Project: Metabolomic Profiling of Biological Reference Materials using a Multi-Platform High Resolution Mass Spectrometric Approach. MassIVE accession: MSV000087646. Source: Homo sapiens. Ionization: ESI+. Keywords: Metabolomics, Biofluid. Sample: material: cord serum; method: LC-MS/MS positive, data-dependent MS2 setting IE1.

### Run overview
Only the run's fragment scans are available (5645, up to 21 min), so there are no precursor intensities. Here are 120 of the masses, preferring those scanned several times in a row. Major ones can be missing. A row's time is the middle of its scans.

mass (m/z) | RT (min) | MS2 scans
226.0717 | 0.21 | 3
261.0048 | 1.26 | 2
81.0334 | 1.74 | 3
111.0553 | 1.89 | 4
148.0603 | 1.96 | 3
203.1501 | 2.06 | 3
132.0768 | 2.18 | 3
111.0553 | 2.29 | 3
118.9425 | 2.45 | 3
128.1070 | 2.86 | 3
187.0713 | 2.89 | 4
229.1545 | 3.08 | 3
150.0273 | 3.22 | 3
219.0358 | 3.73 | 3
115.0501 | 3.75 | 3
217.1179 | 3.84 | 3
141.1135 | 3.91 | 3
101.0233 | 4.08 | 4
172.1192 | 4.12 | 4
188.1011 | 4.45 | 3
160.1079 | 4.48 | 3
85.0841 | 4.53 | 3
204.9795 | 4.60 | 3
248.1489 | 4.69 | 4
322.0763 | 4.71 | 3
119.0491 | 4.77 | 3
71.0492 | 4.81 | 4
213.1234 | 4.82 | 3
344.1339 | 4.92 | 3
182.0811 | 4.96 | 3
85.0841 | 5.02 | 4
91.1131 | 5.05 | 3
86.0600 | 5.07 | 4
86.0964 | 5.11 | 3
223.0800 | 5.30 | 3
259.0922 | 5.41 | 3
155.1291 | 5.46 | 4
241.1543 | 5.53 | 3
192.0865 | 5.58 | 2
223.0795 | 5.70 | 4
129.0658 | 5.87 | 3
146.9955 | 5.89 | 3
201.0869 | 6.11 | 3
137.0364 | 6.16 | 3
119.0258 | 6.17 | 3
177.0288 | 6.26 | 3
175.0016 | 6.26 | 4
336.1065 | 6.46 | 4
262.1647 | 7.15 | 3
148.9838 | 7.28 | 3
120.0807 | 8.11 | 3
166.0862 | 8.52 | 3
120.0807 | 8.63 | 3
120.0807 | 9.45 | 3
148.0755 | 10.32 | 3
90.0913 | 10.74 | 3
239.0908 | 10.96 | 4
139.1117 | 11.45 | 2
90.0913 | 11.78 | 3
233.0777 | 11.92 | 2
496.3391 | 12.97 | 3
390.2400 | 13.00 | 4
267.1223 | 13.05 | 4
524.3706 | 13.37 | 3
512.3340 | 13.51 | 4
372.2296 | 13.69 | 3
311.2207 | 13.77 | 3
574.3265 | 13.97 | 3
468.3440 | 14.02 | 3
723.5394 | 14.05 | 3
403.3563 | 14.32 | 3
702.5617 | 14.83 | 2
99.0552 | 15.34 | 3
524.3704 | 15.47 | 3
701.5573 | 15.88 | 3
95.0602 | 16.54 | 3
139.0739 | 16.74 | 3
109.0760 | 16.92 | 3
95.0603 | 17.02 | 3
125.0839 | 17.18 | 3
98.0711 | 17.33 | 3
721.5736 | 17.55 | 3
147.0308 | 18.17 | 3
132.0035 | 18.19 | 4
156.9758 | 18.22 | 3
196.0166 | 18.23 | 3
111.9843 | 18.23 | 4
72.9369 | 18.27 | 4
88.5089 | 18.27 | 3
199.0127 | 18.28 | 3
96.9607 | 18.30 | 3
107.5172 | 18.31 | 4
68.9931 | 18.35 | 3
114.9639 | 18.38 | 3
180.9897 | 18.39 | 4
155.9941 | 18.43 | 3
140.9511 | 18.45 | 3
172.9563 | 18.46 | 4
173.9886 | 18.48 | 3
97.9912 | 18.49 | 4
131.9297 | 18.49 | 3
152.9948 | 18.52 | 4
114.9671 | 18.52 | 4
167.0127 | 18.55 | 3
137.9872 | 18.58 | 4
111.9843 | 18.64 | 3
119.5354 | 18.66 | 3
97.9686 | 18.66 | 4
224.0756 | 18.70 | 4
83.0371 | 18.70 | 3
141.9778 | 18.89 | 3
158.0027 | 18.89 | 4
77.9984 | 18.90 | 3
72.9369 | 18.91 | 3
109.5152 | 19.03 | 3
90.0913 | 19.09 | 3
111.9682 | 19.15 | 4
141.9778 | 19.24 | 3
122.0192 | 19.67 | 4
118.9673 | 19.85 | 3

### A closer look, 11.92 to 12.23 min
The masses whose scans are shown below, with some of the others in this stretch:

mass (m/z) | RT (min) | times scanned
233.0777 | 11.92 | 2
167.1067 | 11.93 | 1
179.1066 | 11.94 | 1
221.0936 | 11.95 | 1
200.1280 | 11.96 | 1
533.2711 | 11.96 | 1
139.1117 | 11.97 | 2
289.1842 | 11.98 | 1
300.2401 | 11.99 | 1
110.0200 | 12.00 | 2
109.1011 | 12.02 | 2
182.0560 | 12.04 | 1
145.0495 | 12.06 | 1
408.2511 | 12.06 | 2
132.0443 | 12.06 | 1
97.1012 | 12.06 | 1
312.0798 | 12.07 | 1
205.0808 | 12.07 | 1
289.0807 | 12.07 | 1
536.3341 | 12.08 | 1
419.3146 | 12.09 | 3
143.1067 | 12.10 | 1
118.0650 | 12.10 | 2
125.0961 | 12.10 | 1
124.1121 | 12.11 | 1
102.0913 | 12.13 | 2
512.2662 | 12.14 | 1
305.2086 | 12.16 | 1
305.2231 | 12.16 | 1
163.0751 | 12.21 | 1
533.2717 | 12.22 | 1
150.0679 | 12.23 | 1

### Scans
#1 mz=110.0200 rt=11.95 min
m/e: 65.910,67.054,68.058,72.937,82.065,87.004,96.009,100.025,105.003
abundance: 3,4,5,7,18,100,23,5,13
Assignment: Likely inorganic or metal-containing ion. This scan alone may not settle the call. (p = 0.90)

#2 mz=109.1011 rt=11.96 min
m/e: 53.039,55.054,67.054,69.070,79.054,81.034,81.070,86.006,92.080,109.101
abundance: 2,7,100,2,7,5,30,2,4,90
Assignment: The ion is C8H13+. (p = 1.00).
Peaks: 109.101: C8H13+ precursor | 81.070: C6H9+ (loss of C2H4) | 79.054: C6H7+ (loss of C2H6) | 67.054: C5H7+ (loss of C3H6) | 55.054: C4H7+ (loss of C4H6)

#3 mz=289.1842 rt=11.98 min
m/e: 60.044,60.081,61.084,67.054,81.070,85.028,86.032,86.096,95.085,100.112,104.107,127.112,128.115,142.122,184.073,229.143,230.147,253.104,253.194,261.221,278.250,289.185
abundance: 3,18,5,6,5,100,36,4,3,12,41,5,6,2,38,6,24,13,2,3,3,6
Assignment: Low-mass fragments fit 104.107 C5H14NO+, 100.112 C6H14N+, 85.028 C4H5O2+, 81.070 C6H9+, 67.054 C5H7+, 60.081 C3H10N+. Possible markers: 104.107 (choline), 85.028 (the acylcarnitine marker).

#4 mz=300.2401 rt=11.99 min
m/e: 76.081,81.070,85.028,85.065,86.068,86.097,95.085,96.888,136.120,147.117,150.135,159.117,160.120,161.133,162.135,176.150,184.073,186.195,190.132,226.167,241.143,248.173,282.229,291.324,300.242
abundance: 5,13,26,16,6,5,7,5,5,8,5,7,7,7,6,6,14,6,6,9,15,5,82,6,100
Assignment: Best ion formula, uncertain: C21H31O+. What was isolated is the M+1 isotope of that ion.

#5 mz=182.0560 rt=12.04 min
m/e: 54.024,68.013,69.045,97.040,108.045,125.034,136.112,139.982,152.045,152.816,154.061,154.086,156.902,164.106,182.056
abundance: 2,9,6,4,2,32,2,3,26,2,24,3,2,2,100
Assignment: Likely formula C7H7N3O3 ([M+H]+, ion C7H8N3O3+). (p = 0.74).
Peaks: 182.056: C7H8N3O3+ precursor | 154.061: C6H8N3O2+ (loss of CO) | 152.045: C6H6N3O2+ (loss of CH2O) | 125.034: C5H5N2O2+ (loss of C2H3NO) | 108.045: C6H6NO+ (loss of CH2N2O2) | 97.040: C4H5N2O+ (loss of C3H3NO2) | 69.045: C3H5N2+ (loss of C4H3NO3) | 68.013: C3H2NO+ (loss of C4H6N2O2)
Ranked candidates for C7H7N3O3 [M+H]+: 5,7-dimethyl-[1,2]oxazolo[3,4-d]pyrimidine-4,6-dione, Cn1c(=O)c2conc2n(C)c1=O (0.09) | Cn1c(=O)[nH]c2c(c1=O)C(=O)CN2 (0.04) | other (0.87)

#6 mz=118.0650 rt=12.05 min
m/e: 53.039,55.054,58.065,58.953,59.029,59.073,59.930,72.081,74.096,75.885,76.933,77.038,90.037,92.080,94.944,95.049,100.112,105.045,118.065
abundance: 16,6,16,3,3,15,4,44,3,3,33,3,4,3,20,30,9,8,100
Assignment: The ion is C8H8N+.

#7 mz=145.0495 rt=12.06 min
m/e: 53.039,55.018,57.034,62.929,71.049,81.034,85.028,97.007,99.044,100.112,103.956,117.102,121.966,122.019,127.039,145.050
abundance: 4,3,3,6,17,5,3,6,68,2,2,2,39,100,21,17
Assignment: The ion is C6H9O4+. May be an in-source fragment. Much of the strong signal is not assigned to this ion.

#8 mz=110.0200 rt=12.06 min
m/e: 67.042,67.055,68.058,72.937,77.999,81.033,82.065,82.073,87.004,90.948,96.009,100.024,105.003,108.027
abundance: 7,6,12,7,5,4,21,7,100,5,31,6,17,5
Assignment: Likely inorganic or metal-containing ion. This scan alone may not settle the call. (p = 0.90)

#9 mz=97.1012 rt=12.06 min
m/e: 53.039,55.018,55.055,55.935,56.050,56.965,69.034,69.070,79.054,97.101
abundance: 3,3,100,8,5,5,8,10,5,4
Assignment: The ion is C7H13+. (p = 0.99).
Peaks: 97.101: C7H13+ precursor | 69.070: C5H9+ (loss of C2H4) | 55.055: C4H7+ (loss of C3H6)

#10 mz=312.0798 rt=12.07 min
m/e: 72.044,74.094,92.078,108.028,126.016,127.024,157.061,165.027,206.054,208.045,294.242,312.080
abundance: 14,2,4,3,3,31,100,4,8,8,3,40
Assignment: Ranked ion formulas (unconfirmed): C10H15N3NaO7+ 0.51. If right, neutral C10H15N3O7, [M+Na]+. Assuming C10H15N3NaO7+: peaks explained: 208.045 C6H10NO7+, 206.054 C7H9N3NaO3+, 157.061 C6H9N2O3+, 72.044 C3H6NO+.

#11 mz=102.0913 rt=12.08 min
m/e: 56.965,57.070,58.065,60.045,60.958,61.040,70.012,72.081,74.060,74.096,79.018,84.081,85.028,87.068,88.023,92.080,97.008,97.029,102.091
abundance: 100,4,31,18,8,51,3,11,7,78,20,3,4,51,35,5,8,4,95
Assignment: The ion is C5H12NO+.

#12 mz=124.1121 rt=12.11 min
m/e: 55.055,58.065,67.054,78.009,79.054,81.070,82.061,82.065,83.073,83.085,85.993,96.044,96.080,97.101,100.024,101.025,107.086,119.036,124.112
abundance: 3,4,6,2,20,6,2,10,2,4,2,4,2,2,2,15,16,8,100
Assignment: The ion is C8H14N+. (p = 0.99).
Peaks: 124.112: C8H14N+ precursor | 107.086: C8H11+ (loss of NH3) | 97.101: C7H13+ (loss of HCN) | 96.080: C6H10N+ (loss of C2H4) | 83.085: C6H11+ (loss of C2H3N) | 82.065: C5H8N+ (loss of C3H6) | 81.070: C6H9+ (loss of C2H5N) | 79.054: C6H7+ (loss of C2H7N) | 67.054: C5H7+ (loss of C3H7N) | 58.065: C3H8N+ (loss of C5H6) | 55.055: C4H7+ (loss of C4H7N)

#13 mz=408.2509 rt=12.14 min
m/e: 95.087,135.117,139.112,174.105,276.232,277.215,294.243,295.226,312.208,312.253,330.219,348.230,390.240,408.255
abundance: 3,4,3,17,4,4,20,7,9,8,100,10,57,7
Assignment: Precursor loses H2O to 390.240, C2H4O2 to 348.230. Ranked ion formulas (unconfirmed): C19H39NO6P+ 0.74. If right, neutral C19H38NO6P, [M+H]+. Assuming C19H39NO6P+: assigned ions: 390.240 C19H37NO5P+, 348.230 C17H35NO4P+, 330.219 C17H33NO3P+, 312.253 C18H34NO3+, 295.226 C18H31O3+, 294.243 C18H32NO2+, 276.232 C18H30NO+.

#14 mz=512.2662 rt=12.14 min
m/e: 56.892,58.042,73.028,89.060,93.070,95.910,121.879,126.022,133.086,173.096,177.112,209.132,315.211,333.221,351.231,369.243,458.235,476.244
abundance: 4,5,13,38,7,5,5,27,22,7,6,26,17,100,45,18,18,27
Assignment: Likely formula C26H41NO7S ([M+H]+, ion C26H42NO7S+). (p = 0.72).
Peaks: 458.235: C26H36NO4S+ (loss of 3 H2O) | 369.243: C24H33O3+ | 351.231: C24H31O2+ | 333.221: C24H29O+ | 315.211: C24H27+ | 209.132: C16H17+ | 173.096: C12H13O+ | 126.022: C2H8NO3S+ | 93.070: C7H9+ | 73.028: C3H5O2+

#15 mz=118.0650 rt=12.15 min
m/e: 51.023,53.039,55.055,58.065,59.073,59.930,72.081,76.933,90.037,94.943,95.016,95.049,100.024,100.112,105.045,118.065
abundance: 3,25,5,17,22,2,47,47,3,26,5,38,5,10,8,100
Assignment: The ion is C8H8N+.

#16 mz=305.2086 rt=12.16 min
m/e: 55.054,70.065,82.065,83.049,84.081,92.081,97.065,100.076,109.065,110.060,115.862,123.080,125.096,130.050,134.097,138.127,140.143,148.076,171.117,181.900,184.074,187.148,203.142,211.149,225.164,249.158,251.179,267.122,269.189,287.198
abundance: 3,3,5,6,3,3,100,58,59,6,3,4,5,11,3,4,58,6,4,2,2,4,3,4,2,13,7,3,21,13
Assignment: Precursor loses H2O to 287.198. Low-mass fragments fit 140.143 C9H18N+, 130.050 C5H8NO3+, 109.065 C7H9O+, 100.076 C5H10NO+, 97.065 C6H9O+, 83.049 C5H7O+.

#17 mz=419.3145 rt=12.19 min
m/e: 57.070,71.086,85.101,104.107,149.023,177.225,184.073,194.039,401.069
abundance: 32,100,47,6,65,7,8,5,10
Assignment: Likely formula C26H42O4 ([M+H]+, ion C26H43O4+). (p = 0.96). Likely class: Benzene and substituted derivatives.
Peaks: 149.023: C8H5O3+ | 85.101: C6H13+ | 71.086: C5H11+ | 57.070: C4H9+

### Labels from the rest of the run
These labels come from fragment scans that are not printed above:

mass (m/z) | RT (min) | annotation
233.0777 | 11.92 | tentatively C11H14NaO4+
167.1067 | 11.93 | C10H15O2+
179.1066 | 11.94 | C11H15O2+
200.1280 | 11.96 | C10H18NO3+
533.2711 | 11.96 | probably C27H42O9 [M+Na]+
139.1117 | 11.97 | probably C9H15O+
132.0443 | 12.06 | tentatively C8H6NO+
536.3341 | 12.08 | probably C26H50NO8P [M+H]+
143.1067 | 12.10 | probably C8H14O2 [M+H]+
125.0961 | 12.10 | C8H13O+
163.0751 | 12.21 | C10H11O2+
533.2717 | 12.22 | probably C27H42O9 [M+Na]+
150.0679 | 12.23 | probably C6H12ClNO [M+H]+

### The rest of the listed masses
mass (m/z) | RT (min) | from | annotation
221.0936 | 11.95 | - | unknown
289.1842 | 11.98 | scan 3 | unknown
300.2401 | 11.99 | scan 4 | perhaps an isotope peak of C21H31O+
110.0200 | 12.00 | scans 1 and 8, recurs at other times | probably an inorganic or metal-containing ion (perhaps background, or a peak's tail)
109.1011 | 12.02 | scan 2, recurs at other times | C8H13+ (perhaps background, or a peak's tail)
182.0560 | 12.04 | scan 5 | probably C7H7N3O3 [M+H]+
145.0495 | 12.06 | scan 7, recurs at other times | probably C6H9O4+ (the spectrum may be mixed) (perhaps background, or a peak's tail)
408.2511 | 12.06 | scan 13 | unknown
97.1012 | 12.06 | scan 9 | C7H13+
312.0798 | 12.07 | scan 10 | unknown
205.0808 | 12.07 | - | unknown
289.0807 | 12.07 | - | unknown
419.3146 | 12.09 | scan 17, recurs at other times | probably C26H42O4 [M+H]+ (perhaps background, or a peak's tail)
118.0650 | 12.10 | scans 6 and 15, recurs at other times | probably C8H8N+ (perhaps background, or a peak's tail)
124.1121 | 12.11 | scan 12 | C8H14N+
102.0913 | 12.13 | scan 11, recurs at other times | probably C5H12NO+ (perhaps background, or a peak's tail)
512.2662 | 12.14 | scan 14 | probably C26H41NO7S [M+H]+
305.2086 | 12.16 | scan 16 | unknown
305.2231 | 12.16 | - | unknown